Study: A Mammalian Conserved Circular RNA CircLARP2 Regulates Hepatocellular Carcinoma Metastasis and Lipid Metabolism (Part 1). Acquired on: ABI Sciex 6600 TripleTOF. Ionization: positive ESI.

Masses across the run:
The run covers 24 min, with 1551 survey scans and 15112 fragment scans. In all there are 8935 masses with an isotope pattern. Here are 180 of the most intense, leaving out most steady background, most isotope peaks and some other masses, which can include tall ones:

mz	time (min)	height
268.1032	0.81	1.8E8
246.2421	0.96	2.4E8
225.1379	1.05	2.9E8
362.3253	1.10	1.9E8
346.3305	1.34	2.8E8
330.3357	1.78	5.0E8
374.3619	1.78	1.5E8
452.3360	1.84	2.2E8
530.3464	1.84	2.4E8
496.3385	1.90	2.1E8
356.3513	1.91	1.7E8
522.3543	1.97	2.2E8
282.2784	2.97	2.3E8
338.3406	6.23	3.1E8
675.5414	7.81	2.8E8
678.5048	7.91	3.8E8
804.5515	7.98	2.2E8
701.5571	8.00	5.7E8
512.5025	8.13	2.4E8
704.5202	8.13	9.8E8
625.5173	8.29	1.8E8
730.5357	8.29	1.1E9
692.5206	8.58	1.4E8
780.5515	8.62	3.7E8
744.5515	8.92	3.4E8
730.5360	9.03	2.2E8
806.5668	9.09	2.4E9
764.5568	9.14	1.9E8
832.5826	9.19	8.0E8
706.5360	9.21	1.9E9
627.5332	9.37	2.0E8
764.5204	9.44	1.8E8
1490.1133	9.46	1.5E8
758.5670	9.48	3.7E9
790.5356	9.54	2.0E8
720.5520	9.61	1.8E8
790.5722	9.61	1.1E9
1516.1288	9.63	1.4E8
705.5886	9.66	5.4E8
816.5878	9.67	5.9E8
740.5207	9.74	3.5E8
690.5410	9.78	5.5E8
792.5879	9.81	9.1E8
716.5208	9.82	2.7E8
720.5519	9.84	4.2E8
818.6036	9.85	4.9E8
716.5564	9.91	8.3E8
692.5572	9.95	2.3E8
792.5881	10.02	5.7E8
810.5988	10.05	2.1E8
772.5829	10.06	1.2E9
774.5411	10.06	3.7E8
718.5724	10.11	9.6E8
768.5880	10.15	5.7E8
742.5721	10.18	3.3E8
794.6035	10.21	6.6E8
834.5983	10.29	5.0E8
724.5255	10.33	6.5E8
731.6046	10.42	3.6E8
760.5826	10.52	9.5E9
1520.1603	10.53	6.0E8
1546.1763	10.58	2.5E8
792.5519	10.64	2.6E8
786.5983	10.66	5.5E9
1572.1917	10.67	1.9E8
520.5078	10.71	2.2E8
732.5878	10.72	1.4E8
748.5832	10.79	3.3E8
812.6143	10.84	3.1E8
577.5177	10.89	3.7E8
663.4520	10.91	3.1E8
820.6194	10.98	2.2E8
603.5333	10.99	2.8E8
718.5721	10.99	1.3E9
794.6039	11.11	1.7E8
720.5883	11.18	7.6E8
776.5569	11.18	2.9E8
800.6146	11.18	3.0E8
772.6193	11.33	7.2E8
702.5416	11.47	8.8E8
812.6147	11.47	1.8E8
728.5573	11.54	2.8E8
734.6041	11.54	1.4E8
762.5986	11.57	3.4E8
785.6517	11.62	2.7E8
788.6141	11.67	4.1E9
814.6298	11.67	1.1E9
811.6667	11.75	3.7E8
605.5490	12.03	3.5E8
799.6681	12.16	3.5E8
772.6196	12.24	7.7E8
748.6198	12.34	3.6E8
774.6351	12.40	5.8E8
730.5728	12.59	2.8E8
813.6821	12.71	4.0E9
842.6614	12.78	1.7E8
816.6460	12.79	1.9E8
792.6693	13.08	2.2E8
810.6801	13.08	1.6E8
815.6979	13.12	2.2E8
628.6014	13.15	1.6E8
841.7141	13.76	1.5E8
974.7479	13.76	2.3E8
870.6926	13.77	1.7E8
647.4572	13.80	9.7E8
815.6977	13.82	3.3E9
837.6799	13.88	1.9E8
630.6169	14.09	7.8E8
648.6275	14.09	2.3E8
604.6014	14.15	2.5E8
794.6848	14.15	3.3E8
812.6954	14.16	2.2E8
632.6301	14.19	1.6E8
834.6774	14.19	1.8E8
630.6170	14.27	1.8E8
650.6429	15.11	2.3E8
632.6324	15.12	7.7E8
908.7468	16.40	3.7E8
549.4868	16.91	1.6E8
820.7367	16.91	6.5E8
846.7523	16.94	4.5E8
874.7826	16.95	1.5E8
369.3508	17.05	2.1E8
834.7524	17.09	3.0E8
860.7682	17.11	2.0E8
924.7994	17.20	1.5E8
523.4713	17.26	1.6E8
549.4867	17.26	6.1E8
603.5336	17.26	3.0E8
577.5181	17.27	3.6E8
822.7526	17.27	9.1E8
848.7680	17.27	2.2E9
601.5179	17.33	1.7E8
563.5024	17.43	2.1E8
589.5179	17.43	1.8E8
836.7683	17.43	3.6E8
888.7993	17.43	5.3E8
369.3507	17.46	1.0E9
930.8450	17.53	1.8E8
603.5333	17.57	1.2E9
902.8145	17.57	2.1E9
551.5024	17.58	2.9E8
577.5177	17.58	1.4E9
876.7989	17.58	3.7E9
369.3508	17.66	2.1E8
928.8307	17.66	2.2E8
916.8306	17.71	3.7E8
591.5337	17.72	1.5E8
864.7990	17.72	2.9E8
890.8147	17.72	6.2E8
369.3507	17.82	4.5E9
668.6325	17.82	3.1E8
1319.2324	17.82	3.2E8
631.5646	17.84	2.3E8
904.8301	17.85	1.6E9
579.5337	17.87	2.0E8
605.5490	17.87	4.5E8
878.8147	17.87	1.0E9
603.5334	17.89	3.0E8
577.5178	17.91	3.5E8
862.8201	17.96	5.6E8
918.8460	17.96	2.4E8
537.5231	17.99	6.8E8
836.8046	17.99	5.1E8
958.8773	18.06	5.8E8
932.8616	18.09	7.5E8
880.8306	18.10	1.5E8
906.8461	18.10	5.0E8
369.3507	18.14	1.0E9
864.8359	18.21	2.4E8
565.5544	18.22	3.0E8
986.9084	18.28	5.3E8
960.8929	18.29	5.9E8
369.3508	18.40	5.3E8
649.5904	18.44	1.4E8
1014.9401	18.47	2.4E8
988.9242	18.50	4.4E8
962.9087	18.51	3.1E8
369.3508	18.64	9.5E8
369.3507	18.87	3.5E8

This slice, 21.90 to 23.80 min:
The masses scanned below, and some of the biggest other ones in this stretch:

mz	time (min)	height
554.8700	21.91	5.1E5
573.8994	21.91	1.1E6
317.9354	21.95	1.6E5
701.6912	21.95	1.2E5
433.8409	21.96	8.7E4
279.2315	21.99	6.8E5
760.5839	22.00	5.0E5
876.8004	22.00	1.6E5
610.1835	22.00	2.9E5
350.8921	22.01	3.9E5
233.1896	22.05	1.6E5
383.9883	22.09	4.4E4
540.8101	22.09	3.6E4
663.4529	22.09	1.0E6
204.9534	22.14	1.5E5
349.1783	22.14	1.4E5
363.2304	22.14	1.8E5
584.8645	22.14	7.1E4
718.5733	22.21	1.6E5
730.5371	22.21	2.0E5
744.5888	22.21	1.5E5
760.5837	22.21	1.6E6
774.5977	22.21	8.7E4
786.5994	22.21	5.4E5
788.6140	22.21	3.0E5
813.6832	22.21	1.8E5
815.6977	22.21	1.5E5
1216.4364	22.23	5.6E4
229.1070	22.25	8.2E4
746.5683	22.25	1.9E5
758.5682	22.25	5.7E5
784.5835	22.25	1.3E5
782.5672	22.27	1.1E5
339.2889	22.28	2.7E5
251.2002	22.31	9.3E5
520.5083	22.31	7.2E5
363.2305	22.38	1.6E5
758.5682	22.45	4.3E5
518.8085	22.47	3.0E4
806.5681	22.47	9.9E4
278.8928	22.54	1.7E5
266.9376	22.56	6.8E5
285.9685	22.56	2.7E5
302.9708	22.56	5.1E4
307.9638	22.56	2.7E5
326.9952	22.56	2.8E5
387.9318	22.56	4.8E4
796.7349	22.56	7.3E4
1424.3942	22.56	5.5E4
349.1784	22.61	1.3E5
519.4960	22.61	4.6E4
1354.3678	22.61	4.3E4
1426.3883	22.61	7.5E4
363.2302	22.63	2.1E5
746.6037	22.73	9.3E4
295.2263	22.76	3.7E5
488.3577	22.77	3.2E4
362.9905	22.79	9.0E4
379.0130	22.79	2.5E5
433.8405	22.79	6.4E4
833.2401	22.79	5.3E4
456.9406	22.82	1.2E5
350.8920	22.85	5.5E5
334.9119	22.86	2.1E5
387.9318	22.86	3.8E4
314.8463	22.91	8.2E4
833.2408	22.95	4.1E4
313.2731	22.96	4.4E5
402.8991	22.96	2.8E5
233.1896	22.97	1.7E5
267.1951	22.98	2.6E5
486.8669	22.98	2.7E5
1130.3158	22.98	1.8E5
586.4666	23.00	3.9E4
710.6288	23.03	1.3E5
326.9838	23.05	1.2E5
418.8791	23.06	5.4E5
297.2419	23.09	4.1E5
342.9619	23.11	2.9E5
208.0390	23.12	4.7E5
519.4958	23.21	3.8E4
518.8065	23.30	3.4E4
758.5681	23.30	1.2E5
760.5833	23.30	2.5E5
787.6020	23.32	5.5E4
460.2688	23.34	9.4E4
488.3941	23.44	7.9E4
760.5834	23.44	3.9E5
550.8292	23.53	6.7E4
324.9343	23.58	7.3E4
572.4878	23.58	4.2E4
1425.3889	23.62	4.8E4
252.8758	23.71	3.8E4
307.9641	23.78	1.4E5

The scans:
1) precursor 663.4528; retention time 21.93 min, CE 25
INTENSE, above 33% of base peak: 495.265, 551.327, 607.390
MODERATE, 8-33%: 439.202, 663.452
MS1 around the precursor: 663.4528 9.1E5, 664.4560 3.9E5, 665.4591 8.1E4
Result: Tris(2,4-di-tert-butylphenyl)phosphate, C42H63O4P, [M+H]+, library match (level 2). SMILES CC(C)(C)c1ccc(OP(=O)(Oc2ccc(C(C)(C)C)cc2C(C)(C)C)Oc2ccc(C(C)(C)C)cc2C(C)(C)C)c(C(C)(C)C)c1.
Peak assignments:
495.265 C30H40O4P+
551.327 C34H48O4P+
607.390 C38H56O4P+ loss of C4H8
663.452 C42H64O4P+ precursor

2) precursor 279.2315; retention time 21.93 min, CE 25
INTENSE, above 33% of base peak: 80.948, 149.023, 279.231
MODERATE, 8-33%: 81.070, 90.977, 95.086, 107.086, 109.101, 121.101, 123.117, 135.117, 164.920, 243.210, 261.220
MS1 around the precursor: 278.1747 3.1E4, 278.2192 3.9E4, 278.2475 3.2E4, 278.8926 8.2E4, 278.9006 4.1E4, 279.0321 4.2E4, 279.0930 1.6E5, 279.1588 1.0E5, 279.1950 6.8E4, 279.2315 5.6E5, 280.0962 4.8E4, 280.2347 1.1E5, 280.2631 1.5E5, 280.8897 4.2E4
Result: Composition C18H31O2+; not identified further. Confidence 1.00. Likely class: Fatty Acyls.
Peak assignments:
81.070 C6H9+
95.086 C7H11+
107.086 C8H11+
109.101 C8H13+
121.101 C9H13+
123.117 C9H15+
135.117 C10H15+
243.210 C18H27+ loss of 2 H2O
279.231 C18H31O2+ precursor

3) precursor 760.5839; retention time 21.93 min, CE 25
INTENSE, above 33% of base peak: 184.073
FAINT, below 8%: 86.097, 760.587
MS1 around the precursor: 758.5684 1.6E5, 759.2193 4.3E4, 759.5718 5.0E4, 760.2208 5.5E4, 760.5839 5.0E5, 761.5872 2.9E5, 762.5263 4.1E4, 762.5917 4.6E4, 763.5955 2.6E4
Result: Ion C42H83NO8P+, likely [M+H]+ of C42H82NO8P; structure open. Confidence 0.94. Likely class: Glycerophospholipids.
Peak assignments:
184.073 C5H15NO4P+
760.587 C42H83NO8P+ precursor

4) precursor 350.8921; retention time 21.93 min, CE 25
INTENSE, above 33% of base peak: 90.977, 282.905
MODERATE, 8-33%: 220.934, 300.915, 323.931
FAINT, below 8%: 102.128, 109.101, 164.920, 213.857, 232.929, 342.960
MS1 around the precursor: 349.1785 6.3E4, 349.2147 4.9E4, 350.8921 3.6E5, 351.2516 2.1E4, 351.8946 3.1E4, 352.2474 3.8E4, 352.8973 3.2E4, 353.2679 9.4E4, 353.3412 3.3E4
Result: Reads as inorganic or metal-containing ion. Confidence 0.80.

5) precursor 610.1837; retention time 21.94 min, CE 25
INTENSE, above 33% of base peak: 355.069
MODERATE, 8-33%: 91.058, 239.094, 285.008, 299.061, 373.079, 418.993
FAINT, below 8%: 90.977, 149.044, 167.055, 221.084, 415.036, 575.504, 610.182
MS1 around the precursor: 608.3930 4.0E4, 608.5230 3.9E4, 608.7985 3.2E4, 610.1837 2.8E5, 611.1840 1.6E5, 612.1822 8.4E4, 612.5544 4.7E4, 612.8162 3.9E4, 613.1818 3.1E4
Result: Reads as siloxane background ion. Confidence 0.95.

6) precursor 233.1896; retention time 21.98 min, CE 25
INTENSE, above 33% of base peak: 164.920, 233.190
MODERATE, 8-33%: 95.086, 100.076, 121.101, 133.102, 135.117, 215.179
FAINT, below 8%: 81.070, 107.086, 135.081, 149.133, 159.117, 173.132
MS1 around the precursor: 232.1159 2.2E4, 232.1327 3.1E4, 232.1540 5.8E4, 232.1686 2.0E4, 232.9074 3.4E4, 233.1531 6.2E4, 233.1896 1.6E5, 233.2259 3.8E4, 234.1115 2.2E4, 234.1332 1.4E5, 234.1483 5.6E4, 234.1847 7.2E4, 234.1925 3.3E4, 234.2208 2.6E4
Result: Composition C16H25O+; not identified further. Confidence 1.00.
Peak assignments:
81.070 C6H9+
95.086 C7H11+
107.086 C8H11+
121.101 C9H13+
133.102 C10H13+
135.081 C9H11O+ loss of C7H14
135.117 C10H15+ loss of C6H10O
149.133 C11H17+ loss of C5H8O
159.117 C12H15+ loss of C4H10O
173.132 C13H17+ loss of C3H8O
215.179 C16H23+ loss of H2O
233.190 C16H25O+ precursor

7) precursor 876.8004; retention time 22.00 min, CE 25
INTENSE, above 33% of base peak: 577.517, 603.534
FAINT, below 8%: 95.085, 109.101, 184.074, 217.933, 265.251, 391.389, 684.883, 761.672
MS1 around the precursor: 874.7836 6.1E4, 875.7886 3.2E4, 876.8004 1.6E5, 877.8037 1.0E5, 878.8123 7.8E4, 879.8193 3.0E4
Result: Lipid: TG 52:2 (C55H102O6, [M+NH4]+). Only the total of carbons and double bonds is known.
Peak assignments:
95.085 C7H11+
109.101 C8H13+
603.534 C39H71O4+

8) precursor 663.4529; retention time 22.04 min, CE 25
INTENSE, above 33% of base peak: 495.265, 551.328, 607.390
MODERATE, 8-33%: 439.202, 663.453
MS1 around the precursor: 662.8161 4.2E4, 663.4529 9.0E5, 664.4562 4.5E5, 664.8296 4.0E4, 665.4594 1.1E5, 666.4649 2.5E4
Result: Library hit: Tris(2,4-di-tert-butylphenyl)phosphate; C42H63O4P; [M+H]+; CC(C)(C)c1ccc(OP(=O)(Oc2ccc(C(C)(C)C)cc2C(C)(C)C)Oc2ccc(C(C)(C)C)cc2C(C)(C)C)c(C(C)(C)C)c1. Regioisomers cannot be ruled out by MS2.
Peak assignments:
439.202 C26H32O4P+
495.265 C30H40O4P+
551.328 C34H48O4P+
607.390 C38H56O4P+ loss of C4H8
663.453 C42H64O4P+ precursor

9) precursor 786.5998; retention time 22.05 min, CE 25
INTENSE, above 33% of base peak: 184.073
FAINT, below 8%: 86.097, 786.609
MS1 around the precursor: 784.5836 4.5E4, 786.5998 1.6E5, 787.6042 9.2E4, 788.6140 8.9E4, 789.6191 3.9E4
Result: [M+H]+ of PC 36:2, C44H84NO8P (rule-based lipid annotation).
Peak assignments:
184.073 C5H15NO4P+
786.609 C44H85NO8P+ precursor

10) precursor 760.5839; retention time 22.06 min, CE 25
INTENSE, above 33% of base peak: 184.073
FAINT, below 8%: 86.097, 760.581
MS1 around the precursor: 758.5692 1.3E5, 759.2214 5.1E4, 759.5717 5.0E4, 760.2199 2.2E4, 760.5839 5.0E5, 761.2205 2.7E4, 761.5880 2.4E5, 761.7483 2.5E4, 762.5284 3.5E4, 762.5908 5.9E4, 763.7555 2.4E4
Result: Ion C42H83NO8P+, likely [M+H]+ of C42H82NO8P; structure open. Confidence 0.94.
Peak assignments:
184.073 C5H15NO4P+
760.581 C42H83NO8P+ precursor

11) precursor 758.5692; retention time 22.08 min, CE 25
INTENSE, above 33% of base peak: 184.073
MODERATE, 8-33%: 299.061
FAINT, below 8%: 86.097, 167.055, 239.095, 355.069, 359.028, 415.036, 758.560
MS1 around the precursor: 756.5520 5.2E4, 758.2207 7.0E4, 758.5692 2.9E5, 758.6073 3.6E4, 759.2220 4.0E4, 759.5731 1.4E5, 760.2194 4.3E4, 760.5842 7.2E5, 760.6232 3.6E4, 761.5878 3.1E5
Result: Level 3: PC 34:2 | C42H80NO8P | [M+H]+.
Peak assignments:
184.073 C5H15NO4P+

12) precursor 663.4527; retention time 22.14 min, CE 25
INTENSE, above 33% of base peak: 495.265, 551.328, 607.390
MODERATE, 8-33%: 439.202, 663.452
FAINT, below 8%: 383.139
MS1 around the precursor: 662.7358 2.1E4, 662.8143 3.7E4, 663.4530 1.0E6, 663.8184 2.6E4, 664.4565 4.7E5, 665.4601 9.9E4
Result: [M+H]+, C42H63O4P, CC(C)(C)c1ccc(OP(=O)(Oc2ccc(C(C)(C)C)cc2C(C)(C)C)Oc2ccc(C(C)(C)C)cc2C(C)(C)C)c(C(C)(C)C)c1, Tris(2,4-di-tert-butylphenyl)phosphate [level 2].
Peak assignments:
439.202 C26H32O4P+
495.265 C30H40O4P+
551.328 C34H48O4P+
607.390 C38H56O4P+ loss of C4H8
663.452 C42H64O4P+ precursor

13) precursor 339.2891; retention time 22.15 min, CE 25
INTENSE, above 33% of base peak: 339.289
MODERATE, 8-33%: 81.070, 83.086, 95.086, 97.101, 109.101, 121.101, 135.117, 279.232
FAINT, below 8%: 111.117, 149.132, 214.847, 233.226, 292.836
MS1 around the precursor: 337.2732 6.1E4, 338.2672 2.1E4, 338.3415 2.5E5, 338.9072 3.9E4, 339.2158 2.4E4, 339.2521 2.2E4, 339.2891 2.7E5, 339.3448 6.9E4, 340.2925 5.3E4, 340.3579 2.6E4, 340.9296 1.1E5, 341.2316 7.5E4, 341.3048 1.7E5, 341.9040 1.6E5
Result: Composition C21H39O3+; not identified further. Confidence 1.00.
Peak assignments:
81.070 C6H9+
83.086 C6H11+
95.086 C7H11+
97.101 C7H13+
109.101 C8H13+
111.117 C8H15+
121.101 C9H13+
135.117 C10H15+
149.132 C11H17+
233.226 C17H29+
279.232 C18H31O2+ loss of C3H8O
339.289 C21H39O3+ precursor

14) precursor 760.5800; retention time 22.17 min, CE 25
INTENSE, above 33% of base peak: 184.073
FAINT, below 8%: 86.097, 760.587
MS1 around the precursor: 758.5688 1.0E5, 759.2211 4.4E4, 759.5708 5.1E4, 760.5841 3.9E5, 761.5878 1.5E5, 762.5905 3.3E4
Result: Ion C42H83NO8P+, likely [M+H]+ of C42H82NO8P; structure open. Confidence 0.94.
Peak assignments:
184.073 C5H15NO4P+
760.587 C42H83NO8P+ precursor

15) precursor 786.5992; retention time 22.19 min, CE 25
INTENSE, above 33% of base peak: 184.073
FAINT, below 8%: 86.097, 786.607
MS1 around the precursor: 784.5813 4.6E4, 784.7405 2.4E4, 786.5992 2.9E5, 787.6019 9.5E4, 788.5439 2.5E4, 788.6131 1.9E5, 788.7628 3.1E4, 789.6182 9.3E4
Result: [M+H]+ of PC 36:2, C44H84NO8P (rule-based lipid annotation). Only the total of carbons and double bonds is known.
Peak assignments:
184.073 C5H15NO4P+
786.607 C44H85NO8P+ precursor

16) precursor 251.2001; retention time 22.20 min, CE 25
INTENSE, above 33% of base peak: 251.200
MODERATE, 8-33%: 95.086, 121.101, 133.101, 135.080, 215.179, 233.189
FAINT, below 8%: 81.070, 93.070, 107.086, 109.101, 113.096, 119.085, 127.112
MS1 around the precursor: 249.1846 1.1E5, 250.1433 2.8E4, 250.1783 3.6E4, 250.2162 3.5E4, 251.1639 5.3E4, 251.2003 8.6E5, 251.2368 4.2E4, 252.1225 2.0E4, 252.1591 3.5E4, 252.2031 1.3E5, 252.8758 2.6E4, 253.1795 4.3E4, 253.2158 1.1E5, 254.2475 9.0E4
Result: Composition C16H27O2+; not identified further. Confidence 1.00.
Peak assignments:
81.070 C6H9+
93.070 C7H9+
95.086 C7H11+
107.086 C8H11+
109.101 C8H13+
113.096 C7H13O+
119.085 C9H11+
121.101 C9H13+
127.112 C8H15O+
133.101 C10H13+
135.080 C9H11O+
215.179 C16H23+ loss of 2 H2O
233.189 C16H25O+ loss of H2O
251.200 C16H27O2+ precursor

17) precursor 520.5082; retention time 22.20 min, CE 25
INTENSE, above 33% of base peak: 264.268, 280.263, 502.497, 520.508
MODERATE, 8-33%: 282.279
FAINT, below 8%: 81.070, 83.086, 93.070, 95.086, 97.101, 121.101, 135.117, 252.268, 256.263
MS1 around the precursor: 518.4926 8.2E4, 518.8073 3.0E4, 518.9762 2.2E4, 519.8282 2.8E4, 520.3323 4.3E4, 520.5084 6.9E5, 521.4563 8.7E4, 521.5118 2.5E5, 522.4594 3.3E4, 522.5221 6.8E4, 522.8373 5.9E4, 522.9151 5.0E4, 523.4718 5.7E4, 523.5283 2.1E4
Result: ceramide; Cer 18:1;O2/16:0; C34H67NO3; [M+H-H2O]+.
Peak assignments:
81.070 C6H9+
83.086 C6H11+
93.070 C7H9+
95.086 C7H11+
97.101 C7H13+
121.101 C9H13+
135.117 C10H15+
256.263 C16H34NO+
264.268 C18H34N+
280.263 C18H34NO+
282.279 C18H36NO+
502.497 C34H64NO+ loss of H2O
520.508 C34H66NO2+ precursor

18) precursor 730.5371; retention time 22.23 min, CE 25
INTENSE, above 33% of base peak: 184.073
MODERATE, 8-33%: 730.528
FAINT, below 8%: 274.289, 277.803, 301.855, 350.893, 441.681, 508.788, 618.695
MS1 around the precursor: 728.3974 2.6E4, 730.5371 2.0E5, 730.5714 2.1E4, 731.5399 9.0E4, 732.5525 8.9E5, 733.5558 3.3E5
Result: PC 32:2, C40H76NO8P, [M+H]+; phosphatidylcholine by its class-specific fragments. Only the total of carbons and double bonds is known.
Peak assignments:
184.073 C5H15NO4P+

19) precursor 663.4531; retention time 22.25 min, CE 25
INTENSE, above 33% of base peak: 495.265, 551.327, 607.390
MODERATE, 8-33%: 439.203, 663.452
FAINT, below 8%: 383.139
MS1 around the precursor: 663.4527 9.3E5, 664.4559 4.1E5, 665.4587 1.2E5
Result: [M+H]+ of Tris(2,4-di-tert-butylphenyl)phosphate (C42H63O4P); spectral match. CC(C)(C)c1ccc(OP(=O)(Oc2ccc(C(C)(C)C)cc2C(C)(C)C)Oc2ccc(C(C)(C)C)cc2C(C)(C)C)c(C(C)(C)C)c1.
Peak assignments:
439.203 C26H32O4P+
495.265 C30H40O4P+
551.327 C34H48O4P+
607.390 C38H56O4P+ loss of C4H8
663.452 C42H64O4P+ precursor

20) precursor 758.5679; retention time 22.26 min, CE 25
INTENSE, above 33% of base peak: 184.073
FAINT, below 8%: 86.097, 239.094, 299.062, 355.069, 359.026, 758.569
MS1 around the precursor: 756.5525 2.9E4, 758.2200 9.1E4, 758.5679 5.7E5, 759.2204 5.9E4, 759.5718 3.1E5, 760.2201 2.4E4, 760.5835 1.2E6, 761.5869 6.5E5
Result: [M+H]+ of PC 34:2, C42H80NO8P (rule-based lipid annotation).
Peak assignments:
184.073 C5H15NO4P+
758.569 C42H81NO8P+ precursor

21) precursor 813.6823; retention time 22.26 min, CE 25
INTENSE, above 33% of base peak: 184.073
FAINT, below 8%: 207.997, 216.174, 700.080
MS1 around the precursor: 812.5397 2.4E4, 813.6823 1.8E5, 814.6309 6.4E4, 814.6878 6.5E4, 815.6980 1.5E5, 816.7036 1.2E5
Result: [M+H]+ of SM 42:2;O2, C47H93N2O6P (rule-based lipid annotation).
Peak assignments:
184.073 C5H15NO4P+

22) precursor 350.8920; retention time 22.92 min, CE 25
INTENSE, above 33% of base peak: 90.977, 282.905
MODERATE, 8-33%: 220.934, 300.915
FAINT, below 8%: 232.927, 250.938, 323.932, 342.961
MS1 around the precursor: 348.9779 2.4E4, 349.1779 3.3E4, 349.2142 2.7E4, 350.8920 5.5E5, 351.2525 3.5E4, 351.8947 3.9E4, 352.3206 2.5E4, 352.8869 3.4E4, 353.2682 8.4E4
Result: Reads as inorganic or metal-containing ion. Confidence 0.80.

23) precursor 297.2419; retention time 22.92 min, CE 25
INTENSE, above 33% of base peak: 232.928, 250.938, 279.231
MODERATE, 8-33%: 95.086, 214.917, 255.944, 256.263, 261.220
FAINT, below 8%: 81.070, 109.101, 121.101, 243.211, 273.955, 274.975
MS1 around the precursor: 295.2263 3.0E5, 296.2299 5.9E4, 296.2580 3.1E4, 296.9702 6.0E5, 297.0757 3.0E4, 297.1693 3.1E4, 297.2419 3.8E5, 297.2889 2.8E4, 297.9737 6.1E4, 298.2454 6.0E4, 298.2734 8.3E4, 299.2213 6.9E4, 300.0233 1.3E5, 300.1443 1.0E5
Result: Composition C18H33O3+; not identified further. Some main peaks are unassigned, so the spectrum may be mixed. The spectrum may be mixed.

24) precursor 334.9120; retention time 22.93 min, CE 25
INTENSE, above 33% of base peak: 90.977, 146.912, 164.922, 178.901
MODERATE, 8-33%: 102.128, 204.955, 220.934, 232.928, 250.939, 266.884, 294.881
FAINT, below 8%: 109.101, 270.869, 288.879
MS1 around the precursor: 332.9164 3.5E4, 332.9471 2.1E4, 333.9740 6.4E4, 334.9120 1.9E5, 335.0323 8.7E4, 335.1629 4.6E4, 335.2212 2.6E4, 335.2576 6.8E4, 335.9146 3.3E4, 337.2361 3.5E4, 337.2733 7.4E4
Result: Reads as inorganic or metal-containing ion. Confidence 0.80. The spectrum may be mixed.

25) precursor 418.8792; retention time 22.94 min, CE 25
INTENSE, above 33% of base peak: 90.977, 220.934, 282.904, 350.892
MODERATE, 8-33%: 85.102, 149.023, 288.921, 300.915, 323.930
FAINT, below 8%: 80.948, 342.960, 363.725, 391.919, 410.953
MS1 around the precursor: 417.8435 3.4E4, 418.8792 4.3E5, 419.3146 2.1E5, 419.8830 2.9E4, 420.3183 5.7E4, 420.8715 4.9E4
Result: Reads as inorganic or metal-containing ion. Confidence 0.80.

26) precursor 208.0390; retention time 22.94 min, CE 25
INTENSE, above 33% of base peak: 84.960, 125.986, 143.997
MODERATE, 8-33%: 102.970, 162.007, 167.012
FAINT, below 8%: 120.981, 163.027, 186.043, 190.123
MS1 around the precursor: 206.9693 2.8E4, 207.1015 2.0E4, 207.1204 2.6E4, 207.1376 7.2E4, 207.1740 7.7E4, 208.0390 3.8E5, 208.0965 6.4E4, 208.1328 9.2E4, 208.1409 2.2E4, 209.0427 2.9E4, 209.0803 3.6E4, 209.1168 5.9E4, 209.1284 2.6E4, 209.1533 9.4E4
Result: Likely calcium adduct ion: CaC7H10N3O2+. Confidence 0.80.

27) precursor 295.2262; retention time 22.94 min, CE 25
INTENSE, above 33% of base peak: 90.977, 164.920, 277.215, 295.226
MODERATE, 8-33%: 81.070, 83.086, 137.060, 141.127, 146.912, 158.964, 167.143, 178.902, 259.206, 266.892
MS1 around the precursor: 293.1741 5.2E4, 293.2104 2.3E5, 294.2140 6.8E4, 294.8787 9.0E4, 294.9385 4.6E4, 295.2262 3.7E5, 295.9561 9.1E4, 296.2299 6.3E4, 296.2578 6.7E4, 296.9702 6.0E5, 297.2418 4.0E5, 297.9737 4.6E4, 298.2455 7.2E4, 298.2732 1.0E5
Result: Ion C18H31O3+, likely [M+H]+ of C18H30O3; structure open.

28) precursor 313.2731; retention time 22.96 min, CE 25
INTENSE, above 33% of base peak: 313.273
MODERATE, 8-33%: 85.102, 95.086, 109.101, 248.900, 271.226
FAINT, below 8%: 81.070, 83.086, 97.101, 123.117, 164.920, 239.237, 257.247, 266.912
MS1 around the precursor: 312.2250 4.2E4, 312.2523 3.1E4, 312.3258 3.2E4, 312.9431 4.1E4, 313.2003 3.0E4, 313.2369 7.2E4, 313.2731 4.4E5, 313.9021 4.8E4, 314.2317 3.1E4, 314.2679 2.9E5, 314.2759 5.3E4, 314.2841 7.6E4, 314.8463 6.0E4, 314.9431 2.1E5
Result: Probably MG 16:0, C19H38O4, as [M+H-H2O]+. Confidence 0.71.
Peak assignments:
81.070 C6H9+
83.086 C6H11+
85.102 C6H13+
95.086 C7H11+
97.101 C7H13+
109.101 C8H13+
123.117 C9H15+
239.237 C16H31O+ loss of C3H6O2
257.247 C16H33O2+ loss of C3H4O
271.226 C16H31O3+ loss of C3H6
313.273 C19H37O3+ precursor

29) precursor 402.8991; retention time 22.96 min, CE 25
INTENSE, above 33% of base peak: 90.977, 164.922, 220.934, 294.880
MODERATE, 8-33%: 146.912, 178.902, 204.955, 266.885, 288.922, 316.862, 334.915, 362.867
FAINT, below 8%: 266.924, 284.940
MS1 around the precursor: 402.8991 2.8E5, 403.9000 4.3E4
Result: Reads as inorganic or metal-containing ion. Confidence 0.80.

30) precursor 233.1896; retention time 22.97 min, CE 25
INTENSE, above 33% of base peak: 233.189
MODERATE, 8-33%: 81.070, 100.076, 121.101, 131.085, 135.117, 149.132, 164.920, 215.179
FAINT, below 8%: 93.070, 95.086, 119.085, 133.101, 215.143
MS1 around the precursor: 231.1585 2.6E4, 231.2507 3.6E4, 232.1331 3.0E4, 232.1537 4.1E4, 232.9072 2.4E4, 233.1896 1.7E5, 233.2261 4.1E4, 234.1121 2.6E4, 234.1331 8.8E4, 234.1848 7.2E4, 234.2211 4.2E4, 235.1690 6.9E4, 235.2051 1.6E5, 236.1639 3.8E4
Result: Composition C16H25O+; not identified further. Confidence 1.00.
Peak assignments:
81.070 C6H9+
93.070 C7H9+
95.086 C7H11+
119.085 C9H11+
121.101 C9H13+
131.085 C10H11+
133.101 C10H13+
135.117 C10H15+ loss of C6H10O
149.132 C11H17+ loss of C5H8O
215.179 C16H23+ loss of H2O
233.189 C16H25O+ precursor

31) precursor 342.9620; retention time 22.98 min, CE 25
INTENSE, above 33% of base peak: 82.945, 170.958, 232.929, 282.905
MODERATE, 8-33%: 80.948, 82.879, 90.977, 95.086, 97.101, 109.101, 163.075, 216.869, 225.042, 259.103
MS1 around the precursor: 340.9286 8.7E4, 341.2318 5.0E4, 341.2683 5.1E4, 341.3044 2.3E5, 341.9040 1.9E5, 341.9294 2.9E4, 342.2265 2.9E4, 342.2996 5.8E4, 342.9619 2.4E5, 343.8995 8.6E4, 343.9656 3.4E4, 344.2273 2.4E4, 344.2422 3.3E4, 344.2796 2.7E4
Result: Reads as inorganic or metal-containing ion. Confidence 0.80.

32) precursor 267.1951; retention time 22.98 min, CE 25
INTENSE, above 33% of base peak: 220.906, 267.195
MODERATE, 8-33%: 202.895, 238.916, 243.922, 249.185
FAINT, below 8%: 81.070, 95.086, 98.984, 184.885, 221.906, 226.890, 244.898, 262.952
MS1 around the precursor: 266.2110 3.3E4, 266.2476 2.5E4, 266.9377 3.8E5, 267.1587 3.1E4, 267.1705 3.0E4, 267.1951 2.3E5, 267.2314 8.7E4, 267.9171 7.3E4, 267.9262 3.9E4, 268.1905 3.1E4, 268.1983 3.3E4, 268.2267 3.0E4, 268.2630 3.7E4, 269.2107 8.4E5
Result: Composition C16H27O3+; not identified further. This scan alone may not settle the call. Some main peaks are unassigned, so the spectrum may be mixed. The spectrum may be mixed.

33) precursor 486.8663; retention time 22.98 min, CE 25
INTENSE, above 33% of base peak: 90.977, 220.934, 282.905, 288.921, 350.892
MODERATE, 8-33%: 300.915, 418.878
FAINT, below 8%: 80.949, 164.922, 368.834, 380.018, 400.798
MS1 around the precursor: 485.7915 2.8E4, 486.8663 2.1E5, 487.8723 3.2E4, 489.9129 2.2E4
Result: Reads as inorganic or metal-containing ion. Confidence 0.80.

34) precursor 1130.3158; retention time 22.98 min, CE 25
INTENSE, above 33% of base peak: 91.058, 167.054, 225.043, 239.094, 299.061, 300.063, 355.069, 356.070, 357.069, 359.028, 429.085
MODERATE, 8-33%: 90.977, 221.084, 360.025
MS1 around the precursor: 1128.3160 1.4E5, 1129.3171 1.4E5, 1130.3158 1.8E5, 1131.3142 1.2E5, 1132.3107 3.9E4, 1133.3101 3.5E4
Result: Reads as siloxane background ion. Confidence 0.95.

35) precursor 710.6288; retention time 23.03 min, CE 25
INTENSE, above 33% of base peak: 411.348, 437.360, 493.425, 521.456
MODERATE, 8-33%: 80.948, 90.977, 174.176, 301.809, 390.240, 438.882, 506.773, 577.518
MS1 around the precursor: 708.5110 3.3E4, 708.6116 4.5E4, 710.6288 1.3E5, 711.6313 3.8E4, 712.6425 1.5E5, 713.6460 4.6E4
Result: [M+NH4]+ of TG 40:1, C43H80O6 (rule-based lipid annotation). Only the total of carbons and double bonds is known.
Peak assignments:
411.348 C25H47O4+
493.425 C31H57O4+
521.456 C33H61O4+
577.518 C37H69O4+

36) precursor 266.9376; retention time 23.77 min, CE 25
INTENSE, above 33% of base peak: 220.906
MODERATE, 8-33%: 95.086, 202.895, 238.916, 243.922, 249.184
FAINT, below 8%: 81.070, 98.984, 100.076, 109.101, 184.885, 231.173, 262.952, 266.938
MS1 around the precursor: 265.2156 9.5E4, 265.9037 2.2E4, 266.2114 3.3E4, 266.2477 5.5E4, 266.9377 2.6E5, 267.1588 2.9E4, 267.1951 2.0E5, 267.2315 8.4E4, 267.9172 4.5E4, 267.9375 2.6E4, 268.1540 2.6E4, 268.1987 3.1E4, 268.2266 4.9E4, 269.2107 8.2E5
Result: Reads as inorganic or metal-containing ion. This scan alone may not settle the call. Confidence 0.78. The spectrum may be mixed.

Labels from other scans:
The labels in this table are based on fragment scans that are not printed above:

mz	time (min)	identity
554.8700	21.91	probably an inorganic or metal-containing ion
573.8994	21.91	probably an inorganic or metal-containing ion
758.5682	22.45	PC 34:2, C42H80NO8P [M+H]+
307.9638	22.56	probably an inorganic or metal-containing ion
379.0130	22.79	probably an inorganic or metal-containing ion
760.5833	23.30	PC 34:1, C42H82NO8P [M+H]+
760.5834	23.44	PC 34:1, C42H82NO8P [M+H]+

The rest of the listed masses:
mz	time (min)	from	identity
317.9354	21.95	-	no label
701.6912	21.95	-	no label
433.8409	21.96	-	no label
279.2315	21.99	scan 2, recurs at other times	C18H31O2+ (perhaps background, or a peak's tail)
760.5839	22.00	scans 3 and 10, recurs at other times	probably C42H82NO8P [M+H]+ (perhaps background, or a peak's tail)
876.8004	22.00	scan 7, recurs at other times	TG 52:2, C55H102O6 [M+NH4]+ (perhaps background, or a peak's tail)
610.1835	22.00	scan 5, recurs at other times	probably a siloxane background ion (perhaps background, or a peak's tail)
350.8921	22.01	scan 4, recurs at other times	probably an inorganic or metal-containing ion (perhaps background, or a peak's tail)
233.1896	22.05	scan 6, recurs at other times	C16H25O+ (perhaps background, or a peak's tail)
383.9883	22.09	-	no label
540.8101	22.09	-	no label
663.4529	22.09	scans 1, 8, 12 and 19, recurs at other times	putatively Tris(2,4-di-tert-butylphenyl)phosphate, C42H63O4P [M+H]+, usually a lab contaminant (perhaps background, or a peak's tail)
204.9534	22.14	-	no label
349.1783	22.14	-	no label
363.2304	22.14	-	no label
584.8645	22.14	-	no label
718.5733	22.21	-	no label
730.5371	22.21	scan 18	PC 32:2, C40H76NO8P [M+H]+
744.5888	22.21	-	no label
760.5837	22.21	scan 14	probably C42H82NO8P [M+H]+
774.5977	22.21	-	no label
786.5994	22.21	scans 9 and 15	PC 36:2, C44H84NO8P [M+H]+
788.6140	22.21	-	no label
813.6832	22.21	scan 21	SM 42:2;O2, C47H93N2O6P [M+H]+
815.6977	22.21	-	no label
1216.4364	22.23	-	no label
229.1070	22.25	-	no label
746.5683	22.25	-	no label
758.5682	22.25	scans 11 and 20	PC 34:2, C42H80NO8P [M+H]+
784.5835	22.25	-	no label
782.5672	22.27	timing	probably [M+Na]+ of the molecule that gives 760.5837 (C42H82NO8P)
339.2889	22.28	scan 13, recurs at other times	C21H39O3+ (perhaps background, or a peak's tail)
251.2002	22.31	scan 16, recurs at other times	C16H27O2+ (perhaps background, or a peak's tail)
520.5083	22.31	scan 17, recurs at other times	Cer 18:1;O2/16:0, C34H67NO3 [M+H-H2O]+ (perhaps background, or a peak's tail)
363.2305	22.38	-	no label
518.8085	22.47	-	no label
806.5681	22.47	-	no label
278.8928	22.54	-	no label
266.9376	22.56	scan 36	probably an inorganic or metal-containing ion
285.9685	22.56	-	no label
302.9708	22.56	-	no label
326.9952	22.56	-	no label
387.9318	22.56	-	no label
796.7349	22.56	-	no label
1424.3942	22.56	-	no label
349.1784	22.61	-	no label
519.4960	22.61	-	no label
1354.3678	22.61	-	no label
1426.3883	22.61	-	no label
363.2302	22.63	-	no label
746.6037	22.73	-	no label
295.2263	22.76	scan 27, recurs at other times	probably C18H30O3 [M+H]+ (perhaps background, or a peak's tail)
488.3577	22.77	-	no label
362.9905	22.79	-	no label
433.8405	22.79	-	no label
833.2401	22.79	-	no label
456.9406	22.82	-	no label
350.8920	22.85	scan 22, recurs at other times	probably an inorganic or metal-containing ion (perhaps background, or a peak's tail)
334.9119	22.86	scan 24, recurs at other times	probably an inorganic or metal-containing ion (perhaps background, or a peak's tail)
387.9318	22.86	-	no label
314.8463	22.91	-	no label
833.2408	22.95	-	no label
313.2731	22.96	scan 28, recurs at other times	likely MG 16:0, C19H38O4 [M+H-H2O]+ (perhaps background, or a peak's tail)
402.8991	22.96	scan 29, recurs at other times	probably an inorganic or metal-containing ion (perhaps background, or a peak's tail)
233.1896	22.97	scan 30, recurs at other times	C16H25O+ (perhaps background, or a peak's tail)
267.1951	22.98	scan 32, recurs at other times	probably C16H27O3+ (the spectrum may be mixed) (perhaps background, or a peak's tail)
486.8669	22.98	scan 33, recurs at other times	probably an inorganic or metal-containing ion (perhaps background, or a peak's tail)
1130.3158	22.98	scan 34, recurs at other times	probably a siloxane background ion (perhaps background, or a peak's tail)
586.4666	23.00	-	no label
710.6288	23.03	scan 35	TG 40:1, C43H80O6 [M+NH4]+
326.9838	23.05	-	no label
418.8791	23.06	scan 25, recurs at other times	probably an inorganic or metal-containing ion (perhaps background, or a peak's tail)
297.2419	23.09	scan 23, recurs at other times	probably C18H33O3+ (the spectrum may be mixed) (perhaps background, or a peak's tail)
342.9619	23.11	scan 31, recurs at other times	probably an inorganic or metal-containing ion (perhaps background, or a peak's tail)
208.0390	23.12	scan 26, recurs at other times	probably a calcium adduct ion (perhaps background, or a peak's tail)
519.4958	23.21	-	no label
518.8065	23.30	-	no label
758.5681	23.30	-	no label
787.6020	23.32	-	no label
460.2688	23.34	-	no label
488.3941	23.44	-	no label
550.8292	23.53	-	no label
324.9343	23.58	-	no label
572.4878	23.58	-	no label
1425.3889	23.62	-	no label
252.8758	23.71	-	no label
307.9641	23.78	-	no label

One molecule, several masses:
- At 22.21 min, 2 masses probably come from one molecule, C42H82NO8P: 760.5837 [M+H]+ and 782.5672 [M+Na]+.